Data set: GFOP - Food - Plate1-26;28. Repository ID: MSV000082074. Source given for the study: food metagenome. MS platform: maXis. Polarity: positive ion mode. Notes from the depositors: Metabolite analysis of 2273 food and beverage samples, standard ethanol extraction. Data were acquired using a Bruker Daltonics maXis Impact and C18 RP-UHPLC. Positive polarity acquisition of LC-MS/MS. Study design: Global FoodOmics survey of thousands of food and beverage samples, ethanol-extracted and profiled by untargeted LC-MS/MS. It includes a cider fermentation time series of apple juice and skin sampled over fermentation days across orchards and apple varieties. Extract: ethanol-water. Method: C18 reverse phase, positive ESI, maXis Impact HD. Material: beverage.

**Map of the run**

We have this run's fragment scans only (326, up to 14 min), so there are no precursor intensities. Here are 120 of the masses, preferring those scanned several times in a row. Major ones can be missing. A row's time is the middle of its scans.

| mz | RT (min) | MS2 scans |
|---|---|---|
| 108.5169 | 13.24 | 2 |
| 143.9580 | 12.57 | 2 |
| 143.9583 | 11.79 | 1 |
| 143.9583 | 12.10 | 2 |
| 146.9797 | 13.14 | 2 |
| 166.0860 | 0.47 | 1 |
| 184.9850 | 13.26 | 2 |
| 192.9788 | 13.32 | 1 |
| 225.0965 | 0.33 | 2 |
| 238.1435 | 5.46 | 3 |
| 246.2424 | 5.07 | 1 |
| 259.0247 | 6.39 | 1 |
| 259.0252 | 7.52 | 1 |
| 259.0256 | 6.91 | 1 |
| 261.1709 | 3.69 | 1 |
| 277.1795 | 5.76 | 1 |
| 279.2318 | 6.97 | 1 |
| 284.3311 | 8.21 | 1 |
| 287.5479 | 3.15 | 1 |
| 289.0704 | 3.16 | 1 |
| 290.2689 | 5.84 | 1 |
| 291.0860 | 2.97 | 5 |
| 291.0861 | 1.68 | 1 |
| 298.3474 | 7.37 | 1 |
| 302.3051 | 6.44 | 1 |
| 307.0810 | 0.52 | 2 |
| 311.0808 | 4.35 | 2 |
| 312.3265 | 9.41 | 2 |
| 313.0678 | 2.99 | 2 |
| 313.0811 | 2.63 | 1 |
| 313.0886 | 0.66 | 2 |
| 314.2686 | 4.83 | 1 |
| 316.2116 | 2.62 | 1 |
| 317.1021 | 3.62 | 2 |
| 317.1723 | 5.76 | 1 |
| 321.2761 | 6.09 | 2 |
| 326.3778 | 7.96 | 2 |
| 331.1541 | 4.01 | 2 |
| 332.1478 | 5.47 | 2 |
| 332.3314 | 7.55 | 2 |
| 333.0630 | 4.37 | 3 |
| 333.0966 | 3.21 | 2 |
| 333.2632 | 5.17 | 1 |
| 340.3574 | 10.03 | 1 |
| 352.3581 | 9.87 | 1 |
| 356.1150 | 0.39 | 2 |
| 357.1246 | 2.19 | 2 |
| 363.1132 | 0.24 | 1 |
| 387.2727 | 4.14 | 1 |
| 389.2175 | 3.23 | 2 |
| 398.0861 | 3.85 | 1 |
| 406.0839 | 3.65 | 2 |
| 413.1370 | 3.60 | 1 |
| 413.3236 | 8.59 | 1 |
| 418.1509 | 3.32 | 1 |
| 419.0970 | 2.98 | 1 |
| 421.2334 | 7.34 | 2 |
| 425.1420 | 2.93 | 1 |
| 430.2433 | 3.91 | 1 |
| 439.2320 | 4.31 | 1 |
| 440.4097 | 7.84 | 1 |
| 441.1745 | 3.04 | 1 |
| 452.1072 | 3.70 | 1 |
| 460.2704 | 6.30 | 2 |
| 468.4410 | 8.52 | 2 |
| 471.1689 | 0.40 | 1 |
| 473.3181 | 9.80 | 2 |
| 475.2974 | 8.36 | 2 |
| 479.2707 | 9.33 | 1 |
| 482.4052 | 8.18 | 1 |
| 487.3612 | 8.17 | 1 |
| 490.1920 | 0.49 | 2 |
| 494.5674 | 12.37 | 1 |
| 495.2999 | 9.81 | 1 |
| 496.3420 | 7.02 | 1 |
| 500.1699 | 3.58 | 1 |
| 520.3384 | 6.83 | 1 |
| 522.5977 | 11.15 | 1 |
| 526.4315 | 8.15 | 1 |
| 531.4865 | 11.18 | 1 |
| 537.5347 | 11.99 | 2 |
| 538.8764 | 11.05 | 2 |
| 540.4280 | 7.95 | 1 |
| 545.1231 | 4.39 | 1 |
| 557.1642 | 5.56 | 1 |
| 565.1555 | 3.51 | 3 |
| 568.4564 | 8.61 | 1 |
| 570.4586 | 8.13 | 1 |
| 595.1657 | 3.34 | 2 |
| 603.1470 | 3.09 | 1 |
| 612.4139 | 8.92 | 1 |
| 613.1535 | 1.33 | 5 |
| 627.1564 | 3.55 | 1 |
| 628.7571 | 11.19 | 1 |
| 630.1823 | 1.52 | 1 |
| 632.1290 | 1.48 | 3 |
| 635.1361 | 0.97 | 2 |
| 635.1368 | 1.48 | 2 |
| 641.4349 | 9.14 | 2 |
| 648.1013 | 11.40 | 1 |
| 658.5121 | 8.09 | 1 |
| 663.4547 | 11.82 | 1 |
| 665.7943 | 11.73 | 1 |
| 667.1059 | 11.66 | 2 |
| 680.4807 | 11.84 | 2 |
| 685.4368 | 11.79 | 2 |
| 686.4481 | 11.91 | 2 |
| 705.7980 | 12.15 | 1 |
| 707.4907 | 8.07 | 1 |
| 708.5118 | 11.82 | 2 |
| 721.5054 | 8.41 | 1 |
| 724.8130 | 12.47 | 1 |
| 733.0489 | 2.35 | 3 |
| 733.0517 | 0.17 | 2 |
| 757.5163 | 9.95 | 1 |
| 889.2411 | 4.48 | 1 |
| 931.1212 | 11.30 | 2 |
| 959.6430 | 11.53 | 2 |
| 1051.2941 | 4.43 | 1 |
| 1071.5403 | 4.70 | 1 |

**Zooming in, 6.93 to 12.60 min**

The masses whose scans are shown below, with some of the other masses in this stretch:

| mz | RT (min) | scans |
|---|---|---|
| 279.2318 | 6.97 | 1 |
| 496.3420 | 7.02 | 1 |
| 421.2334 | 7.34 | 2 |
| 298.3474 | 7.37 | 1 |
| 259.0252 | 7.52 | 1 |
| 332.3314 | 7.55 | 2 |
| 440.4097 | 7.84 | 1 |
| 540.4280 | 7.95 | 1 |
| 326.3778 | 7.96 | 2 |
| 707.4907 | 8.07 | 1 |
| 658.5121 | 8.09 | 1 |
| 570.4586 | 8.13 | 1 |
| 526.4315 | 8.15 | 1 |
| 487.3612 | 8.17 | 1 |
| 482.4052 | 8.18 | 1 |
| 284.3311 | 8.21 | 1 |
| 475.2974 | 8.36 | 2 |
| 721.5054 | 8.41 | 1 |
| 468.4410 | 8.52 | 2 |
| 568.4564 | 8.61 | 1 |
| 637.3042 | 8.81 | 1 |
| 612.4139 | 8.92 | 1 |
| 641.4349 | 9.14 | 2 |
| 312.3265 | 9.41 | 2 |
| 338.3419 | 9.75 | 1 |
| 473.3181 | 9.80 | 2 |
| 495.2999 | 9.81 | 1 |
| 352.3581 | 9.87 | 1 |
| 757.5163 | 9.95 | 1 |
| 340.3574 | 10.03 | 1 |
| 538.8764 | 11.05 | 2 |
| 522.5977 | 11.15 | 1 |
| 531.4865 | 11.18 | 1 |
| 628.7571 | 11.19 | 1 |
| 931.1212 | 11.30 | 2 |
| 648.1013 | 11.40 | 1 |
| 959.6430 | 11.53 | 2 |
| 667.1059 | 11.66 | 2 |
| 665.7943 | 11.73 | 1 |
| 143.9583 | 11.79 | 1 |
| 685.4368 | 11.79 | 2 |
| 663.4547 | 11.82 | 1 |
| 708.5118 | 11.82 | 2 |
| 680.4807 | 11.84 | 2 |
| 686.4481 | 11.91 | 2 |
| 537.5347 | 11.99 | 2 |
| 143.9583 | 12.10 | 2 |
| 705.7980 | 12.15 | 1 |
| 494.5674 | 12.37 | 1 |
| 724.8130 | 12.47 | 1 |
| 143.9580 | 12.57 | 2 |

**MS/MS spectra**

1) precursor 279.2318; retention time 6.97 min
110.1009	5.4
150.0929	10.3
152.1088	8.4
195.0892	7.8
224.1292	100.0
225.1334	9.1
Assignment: Ion formula probably C18H31O2+. Some main peaks are unassigned, so the spectrum may be mixed.

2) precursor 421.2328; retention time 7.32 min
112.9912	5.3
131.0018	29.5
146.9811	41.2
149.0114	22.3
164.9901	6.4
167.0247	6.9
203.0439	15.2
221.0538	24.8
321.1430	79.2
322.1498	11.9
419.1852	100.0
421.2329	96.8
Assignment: Best structure, with high confidence: Tri(butoxyethyl)phosphate, CCCCOCCOP(=O)(OCCOCCCC)OCCOCCCC (C18H39O7P, [M+Na]+). Likely class: Organic phosphoric acids and derivatives.
Structure candidates for C18H39O7P [M+Na]+, most likely first:
Tri(butoxyethyl)phosphate, CCCCOCCOP(=O)(OCCOCCCC)OCCOCCCC (0.91)
something else (0.09)
Assigned peaks:
146.9811 = C2H5NaO4P+
203.0439 = C6H13NaO4P+
221.0538 = C6H15NaO5P+
321.1430 = C12H27NaO6P+
421.2329 = C18H39NaO7P+ precursor

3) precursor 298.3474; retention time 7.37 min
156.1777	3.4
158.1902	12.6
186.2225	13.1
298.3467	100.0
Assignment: Ion formula probably C20H44N+. A better scan would help confirm this.

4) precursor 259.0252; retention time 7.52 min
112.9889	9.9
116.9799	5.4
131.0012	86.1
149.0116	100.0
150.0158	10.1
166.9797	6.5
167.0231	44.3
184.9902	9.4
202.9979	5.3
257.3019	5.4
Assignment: Likely metal adduct ion.

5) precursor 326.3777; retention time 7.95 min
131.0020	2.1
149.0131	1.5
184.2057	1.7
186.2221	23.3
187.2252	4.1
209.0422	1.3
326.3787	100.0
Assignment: Ion formula C22H48N+; adduct and structure open. A better scan would help confirm this.

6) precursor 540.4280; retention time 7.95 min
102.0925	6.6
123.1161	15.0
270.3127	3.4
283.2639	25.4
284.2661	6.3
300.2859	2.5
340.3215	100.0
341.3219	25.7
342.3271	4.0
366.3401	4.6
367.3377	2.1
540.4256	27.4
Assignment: Ion C31H58NO6+, likely [M+H]+ of C31H57NO6; structure open. Likely class: Fatty Acyls.
Structure candidates for C31H57NO6 [M+H]+, most likely first:
CCCCCCCCCCCCCCCC(=O)OCCN1C(C)(C)CC(OC(=O)CCC(=O)O)CC1(C)C (in silico) (0.23)
something else (0.77)
Assigned peaks:
123.1161 = C9H15+
340.3215 = C21H42NO2+
540.4256 = C31H58NO6+ precursor

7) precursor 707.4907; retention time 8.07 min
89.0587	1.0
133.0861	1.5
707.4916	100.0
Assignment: Ion formula probably C35H72NaO12+. This ion alone may not settle the call.
Assigned peaks:
89.0587 = C4H9O2+
133.0861 = C6H13O3+
707.4916 = C35H72NaO12+ precursor

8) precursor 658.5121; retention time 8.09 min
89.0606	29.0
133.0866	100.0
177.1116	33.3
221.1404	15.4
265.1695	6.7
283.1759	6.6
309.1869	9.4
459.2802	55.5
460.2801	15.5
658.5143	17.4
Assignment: Ion formula C33H72NO11+; adduct and structure open. A better scan would help confirm this.

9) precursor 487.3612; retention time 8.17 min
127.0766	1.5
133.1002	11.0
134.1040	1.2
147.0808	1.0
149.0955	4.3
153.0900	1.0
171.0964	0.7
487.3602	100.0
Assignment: Ion C25H52NaO7+, likely [M+Na]+ of C25H52O7; structure open. This ion alone may not settle the call.
Assigned peaks:
133.1002 = C10H13+
147.0808 = C10H11O+
149.0955 = C10H13O+
153.0900 = C9H13O2+
487.3602 = C25H52NaO7+ precursor

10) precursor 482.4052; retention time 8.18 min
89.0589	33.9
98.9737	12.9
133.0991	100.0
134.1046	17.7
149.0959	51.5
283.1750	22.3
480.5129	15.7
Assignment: Comes out with scan 9, and together they fit one molecule, C25H52O7, as [M+Na]+ there and [M+NH4]+ here. That would make the ion C25H56NO7+.

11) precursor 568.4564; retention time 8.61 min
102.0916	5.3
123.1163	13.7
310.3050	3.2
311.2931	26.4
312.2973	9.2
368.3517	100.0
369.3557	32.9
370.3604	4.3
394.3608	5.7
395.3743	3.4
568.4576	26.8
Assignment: Ion C33H62NO6+, likely [M+H]+ of C33H61NO6; structure open.
Structure candidates for C33H61NO6 [M+H]+, most likely first:
CCCCCCCCCCCCCCCCCC(=O)OCCN1C(C)(C)CC(OC(=O)CCC(=O)O)CC1(C)C (in silico) (0.21)
something else (0.79)
Assigned peaks:
102.0916 = C5H12NO+
123.1163 = C9H15+
311.2931 = C20H39O2+
368.3517 = C23H46NO2+
568.4576 = C33H62NO6+ precursor

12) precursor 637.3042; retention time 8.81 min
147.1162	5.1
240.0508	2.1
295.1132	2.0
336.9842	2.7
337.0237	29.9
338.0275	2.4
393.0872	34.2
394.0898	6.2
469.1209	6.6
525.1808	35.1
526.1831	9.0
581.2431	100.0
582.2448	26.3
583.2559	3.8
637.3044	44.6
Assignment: Ion formula probably C33H51O8P2+.
Structure candidates for C33H50O8P2 [M+H]+, most likely first:
CC(C)(C)c1ccc(OP2(=O)OCC3(CO2)COP(=O)(Oc2ccc(C(C)(C)C)cc2C(C)(C)C)OC3)c(C(C)(C)C)c1 (0.47)
something else (0.53)
Assigned peaks:
147.1162 = C11H15+
393.0872 = C15H23O8P2+
525.1808 = C25H35O8P2+
581.2431 = C29H43O8P2+ loss of C4H8
637.3044 = C33H51O8P2+ precursor

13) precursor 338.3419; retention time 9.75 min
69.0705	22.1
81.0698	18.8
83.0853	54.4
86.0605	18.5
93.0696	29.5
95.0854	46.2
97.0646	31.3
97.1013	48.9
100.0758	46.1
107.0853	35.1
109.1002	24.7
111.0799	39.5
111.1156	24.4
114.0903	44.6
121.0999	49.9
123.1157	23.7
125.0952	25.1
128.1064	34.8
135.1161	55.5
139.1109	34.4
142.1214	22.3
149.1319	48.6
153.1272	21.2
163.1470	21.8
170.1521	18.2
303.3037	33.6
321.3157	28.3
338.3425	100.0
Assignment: Ion C22H44NO+, likely [M+H]+ of C22H43NO; structure open. Likely class: Fatty Acyls.
Assigned peaks:
69.0705 = C5H9+
81.0698 = C6H9+
83.0853 = C6H11+
86.0605 = C4H8NO+
93.0696 = C7H9+
95.0854 = C7H11+
97.0646 = C6H9O+
97.1013 = C7H13+
100.0758 = C5H10NO+
107.0853 = C8H11+
109.1002 = C8H13+
111.0799 = C7H11O+
111.1156 = C8H15+
114.0903 = C6H12NO+
121.0999 = C9H13+
123.1157 = C9H15+
125.0952 = C8H13O+
128.1064 = C7H14NO+
135.1161 = C10H15+
139.1109 = C9H15O+
142.1214 = C8H16NO+
149.1319 = C11H17+
153.1272 = C10H17O+
163.1470 = C12H19+
303.3037 = C22H39+ loss of H2O + NH3
321.3157 = C22H41O+ loss of NH3
338.3425 = C22H44NO+ precursor

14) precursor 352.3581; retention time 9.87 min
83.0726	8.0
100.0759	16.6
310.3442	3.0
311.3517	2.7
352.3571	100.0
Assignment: Ion formula probably C23H46NO+.
Assigned peaks:
100.0759 = C5H10NO+
310.3442 = C21H44N+ loss of C2H2O
352.3571 = C23H46NO+ precursor

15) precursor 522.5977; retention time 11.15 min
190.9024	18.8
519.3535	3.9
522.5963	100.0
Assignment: Ion formula probably C36H76N+. A better scan would help confirm this.

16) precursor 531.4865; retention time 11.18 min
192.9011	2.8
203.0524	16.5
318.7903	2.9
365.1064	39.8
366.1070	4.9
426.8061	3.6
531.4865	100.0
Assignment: Ion formula C32H64N2NaO2+; adduct and structure open. This ion alone may not settle the call.

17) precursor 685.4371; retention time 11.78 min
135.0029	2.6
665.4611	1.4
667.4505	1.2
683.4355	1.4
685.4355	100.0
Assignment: Ion formula probably C42H63NaO4P+. This ion alone may not settle the call.

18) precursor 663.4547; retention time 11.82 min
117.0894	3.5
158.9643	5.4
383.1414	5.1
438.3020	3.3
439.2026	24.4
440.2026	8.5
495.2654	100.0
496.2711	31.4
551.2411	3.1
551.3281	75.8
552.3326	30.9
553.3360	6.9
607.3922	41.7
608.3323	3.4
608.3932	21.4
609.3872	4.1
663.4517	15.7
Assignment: [M+H]+, C42H63O4P, CC(C)(C)c1ccc(OP(=O)(Oc2ccc(C(C)(C)C)cc2C(C)(C)C)Oc2ccc(C(C)(C)C)cc2C(C)(C)C)c(C(C)(C)C)c1, Tris(2,4-di-tert-butylphenyl)phosphate [level 2]. (Organic acids and derivatives > Organic phosphoric acids and derivatives).
Assigned peaks:
383.1414 = C22H24O4P+
439.2026 = C26H32O4P+
495.2654 = C30H40O4P+
551.3281 = C34H48O4P+
607.3922 = C38H56O4P+ loss of C4H8
608.3932 = C38H57O4P+•
663.4517 = C42H64O4P+ precursor

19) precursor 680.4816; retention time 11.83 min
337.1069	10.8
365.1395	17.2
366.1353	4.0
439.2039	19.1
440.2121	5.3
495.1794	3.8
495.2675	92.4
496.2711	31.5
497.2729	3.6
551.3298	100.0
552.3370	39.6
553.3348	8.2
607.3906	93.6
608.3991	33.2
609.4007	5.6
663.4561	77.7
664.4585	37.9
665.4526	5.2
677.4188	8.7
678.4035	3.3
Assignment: Appears at about the same time as scan 18, and together they fit one molecule, C42H63O4P, as [M+H]+ there and [M+NH4]+ here. Likely Tris(2,4-di-tert-butylphenyl)phosphate, CC(C)(C)c1ccc(OP(=O)(Oc2ccc(C(C)(C)C)cc2C(C)(C)C)Oc2ccc(C(C)(C)C)cc2C(C)(C)C)c(C(C)(C)C)c1 (C42H63O4P, [M+NH4]+). Likely class: Organic phosphoric acids and derivatives.
Structure candidates for C42H63O4P [M+NH4]+, most likely first:
Tris(2,4-di-tert-butylphenyl)phosphate, CC(C)(C)c1ccc(OP(=O)(Oc2ccc(C(C)(C)C)cc2C(C)(C)C)Oc2ccc(C(C)(C)C)cc2C(C)(C)C)c(C(C)(C)C)c1 (0.80)
something else (0.20)
Assigned peaks:
439.2039 = C26H32O4P+
551.3298 = C34H48O4P+
552.3370 = C34H49O4P+•
607.3906 = C38H56O4P+ loss of C4H11N
608.3991 = C38H57O4P+•

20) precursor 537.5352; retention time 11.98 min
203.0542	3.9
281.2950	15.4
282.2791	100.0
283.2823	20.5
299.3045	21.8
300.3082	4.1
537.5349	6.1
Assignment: Tentatively N-[2-(hexadecanoylamino)ethyl]hexadecanamide, CCCCCCCCCCCCCCCC(=O)NCCNC(=O)CCCCCCCCCCCCCCC or a related isomer (C34H68N2O2, [M+H]+). Likely class: Fatty Acyls.
Assigned peaks:
281.2950 = C18H37N2+
282.2791 = C18H36NO+
299.3045 = C18H39N2O+
537.5349 = C34H69N2O2+ precursor

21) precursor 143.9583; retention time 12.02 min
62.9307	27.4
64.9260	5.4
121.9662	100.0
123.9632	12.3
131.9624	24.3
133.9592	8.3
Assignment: Likely inorganic or metal-containing ion.

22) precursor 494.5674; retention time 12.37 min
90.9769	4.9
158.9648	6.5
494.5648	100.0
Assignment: Ion formula probably C34H72N+. A better scan would help confirm this.

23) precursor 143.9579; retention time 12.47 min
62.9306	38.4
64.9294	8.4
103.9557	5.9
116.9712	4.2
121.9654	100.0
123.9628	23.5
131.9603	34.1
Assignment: Likely inorganic or metal-containing ion.

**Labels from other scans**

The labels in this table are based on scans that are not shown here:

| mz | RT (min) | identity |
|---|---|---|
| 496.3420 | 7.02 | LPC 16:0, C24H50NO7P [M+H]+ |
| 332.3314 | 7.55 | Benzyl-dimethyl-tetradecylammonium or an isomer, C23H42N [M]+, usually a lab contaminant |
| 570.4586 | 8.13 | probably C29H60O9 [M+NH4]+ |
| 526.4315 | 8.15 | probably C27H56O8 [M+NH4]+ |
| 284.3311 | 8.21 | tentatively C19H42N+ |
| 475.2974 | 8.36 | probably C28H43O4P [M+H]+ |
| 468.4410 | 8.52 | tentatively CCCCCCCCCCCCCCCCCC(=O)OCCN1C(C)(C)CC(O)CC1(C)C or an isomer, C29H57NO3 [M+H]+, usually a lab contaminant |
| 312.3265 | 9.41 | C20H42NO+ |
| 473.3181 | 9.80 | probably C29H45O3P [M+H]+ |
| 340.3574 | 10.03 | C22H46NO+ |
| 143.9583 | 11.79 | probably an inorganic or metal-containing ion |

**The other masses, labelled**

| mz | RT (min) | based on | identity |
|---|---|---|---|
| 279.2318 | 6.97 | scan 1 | tentatively C18H31O2+ (the spectrum may be mixed) |
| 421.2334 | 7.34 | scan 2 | Tri(butoxyethyl)phosphate, C18H39O7P [M+Na]+, usually a lab contaminant |
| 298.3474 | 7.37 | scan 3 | tentatively C20H44N+ |
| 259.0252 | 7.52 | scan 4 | probably a metal adduct ion |
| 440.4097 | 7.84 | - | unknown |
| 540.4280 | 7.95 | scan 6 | probably C31H57NO6 [M+H]+ |
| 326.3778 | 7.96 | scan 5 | probably C22H48N+ |
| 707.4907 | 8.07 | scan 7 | tentatively C35H72NaO12+ |
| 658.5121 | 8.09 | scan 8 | probably C33H72NO11+ |
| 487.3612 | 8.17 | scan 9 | probably C25H52O7 [M+Na]+ |
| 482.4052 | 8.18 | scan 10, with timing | probably [M+NH4]+ of the molecule that gives 487.3612 (C25H52O7) |
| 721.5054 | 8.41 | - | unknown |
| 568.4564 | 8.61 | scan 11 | probably C33H61NO6 [M+H]+ |
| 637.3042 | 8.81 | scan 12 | tentatively C33H51O8P2+ |
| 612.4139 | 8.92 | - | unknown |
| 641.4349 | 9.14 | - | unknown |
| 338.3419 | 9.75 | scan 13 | probably C22H43NO [M+H]+ |
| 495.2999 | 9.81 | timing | probably [M+Na]+ of the molecule that gives 473.3181 (C29H45O3P) |
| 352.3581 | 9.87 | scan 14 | tentatively C23H46NO+ |
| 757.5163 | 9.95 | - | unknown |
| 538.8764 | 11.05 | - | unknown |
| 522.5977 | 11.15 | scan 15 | tentatively C36H76N+ |
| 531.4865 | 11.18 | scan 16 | probably C32H64N2NaO2+ |
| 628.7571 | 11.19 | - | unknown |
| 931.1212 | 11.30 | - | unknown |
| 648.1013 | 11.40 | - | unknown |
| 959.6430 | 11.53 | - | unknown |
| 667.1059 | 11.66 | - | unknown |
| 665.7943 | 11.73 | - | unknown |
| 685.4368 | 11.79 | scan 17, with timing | probably [M+Na]+ of the molecule that gives 663.4547 (putatively Tris(2,4-di-tert-butylphenyl)phosphate), usually a lab contaminant |
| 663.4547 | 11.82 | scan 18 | putatively Tris(2,4-di-tert-butylphenyl)phosphate, C42H63O4P [M+H]+, usually a lab contaminant |
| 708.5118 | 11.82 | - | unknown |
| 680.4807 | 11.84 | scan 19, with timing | probably [M+NH4]+ of the molecule that gives 663.4547 (putatively Tris(2,4-di-tert-butylphenyl)phosphate), usually a lab contaminant |
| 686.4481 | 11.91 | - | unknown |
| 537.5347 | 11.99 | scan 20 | tentatively N-[2-(hexadecanoylamino)ethyl]hexadecanamide or an isomer, C34H68N2O2 [M+H]+, usually a lab contaminant |
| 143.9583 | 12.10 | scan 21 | probably an inorganic or metal-containing ion |
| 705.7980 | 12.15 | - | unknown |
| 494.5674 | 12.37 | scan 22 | tentatively C34H72N+ |
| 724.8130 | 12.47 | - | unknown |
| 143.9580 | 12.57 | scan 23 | probably an inorganic or metal-containing ion |

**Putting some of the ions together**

- At 8.17 min, 2 masses probably come from one molecule, C25H52O7: 487.3612 [M+Na]+ and 482.4052 [M+NH4]+.
- At 9.80 min, 2 masses probably come from one molecule, C29H45O3P: 473.3181 [M+H]+ and 495.2999 [M+Na]+.
- At 11.82 min, 3 masses probably come from one molecule, putatively Tris(2,4-di-tert-butylphenyl)phosphate (C42H63O4P), usually a lab contaminant: 663.4547 [M+H]+, 685.4368 [M+Na]+ and 680.4807 [M+NH4]+.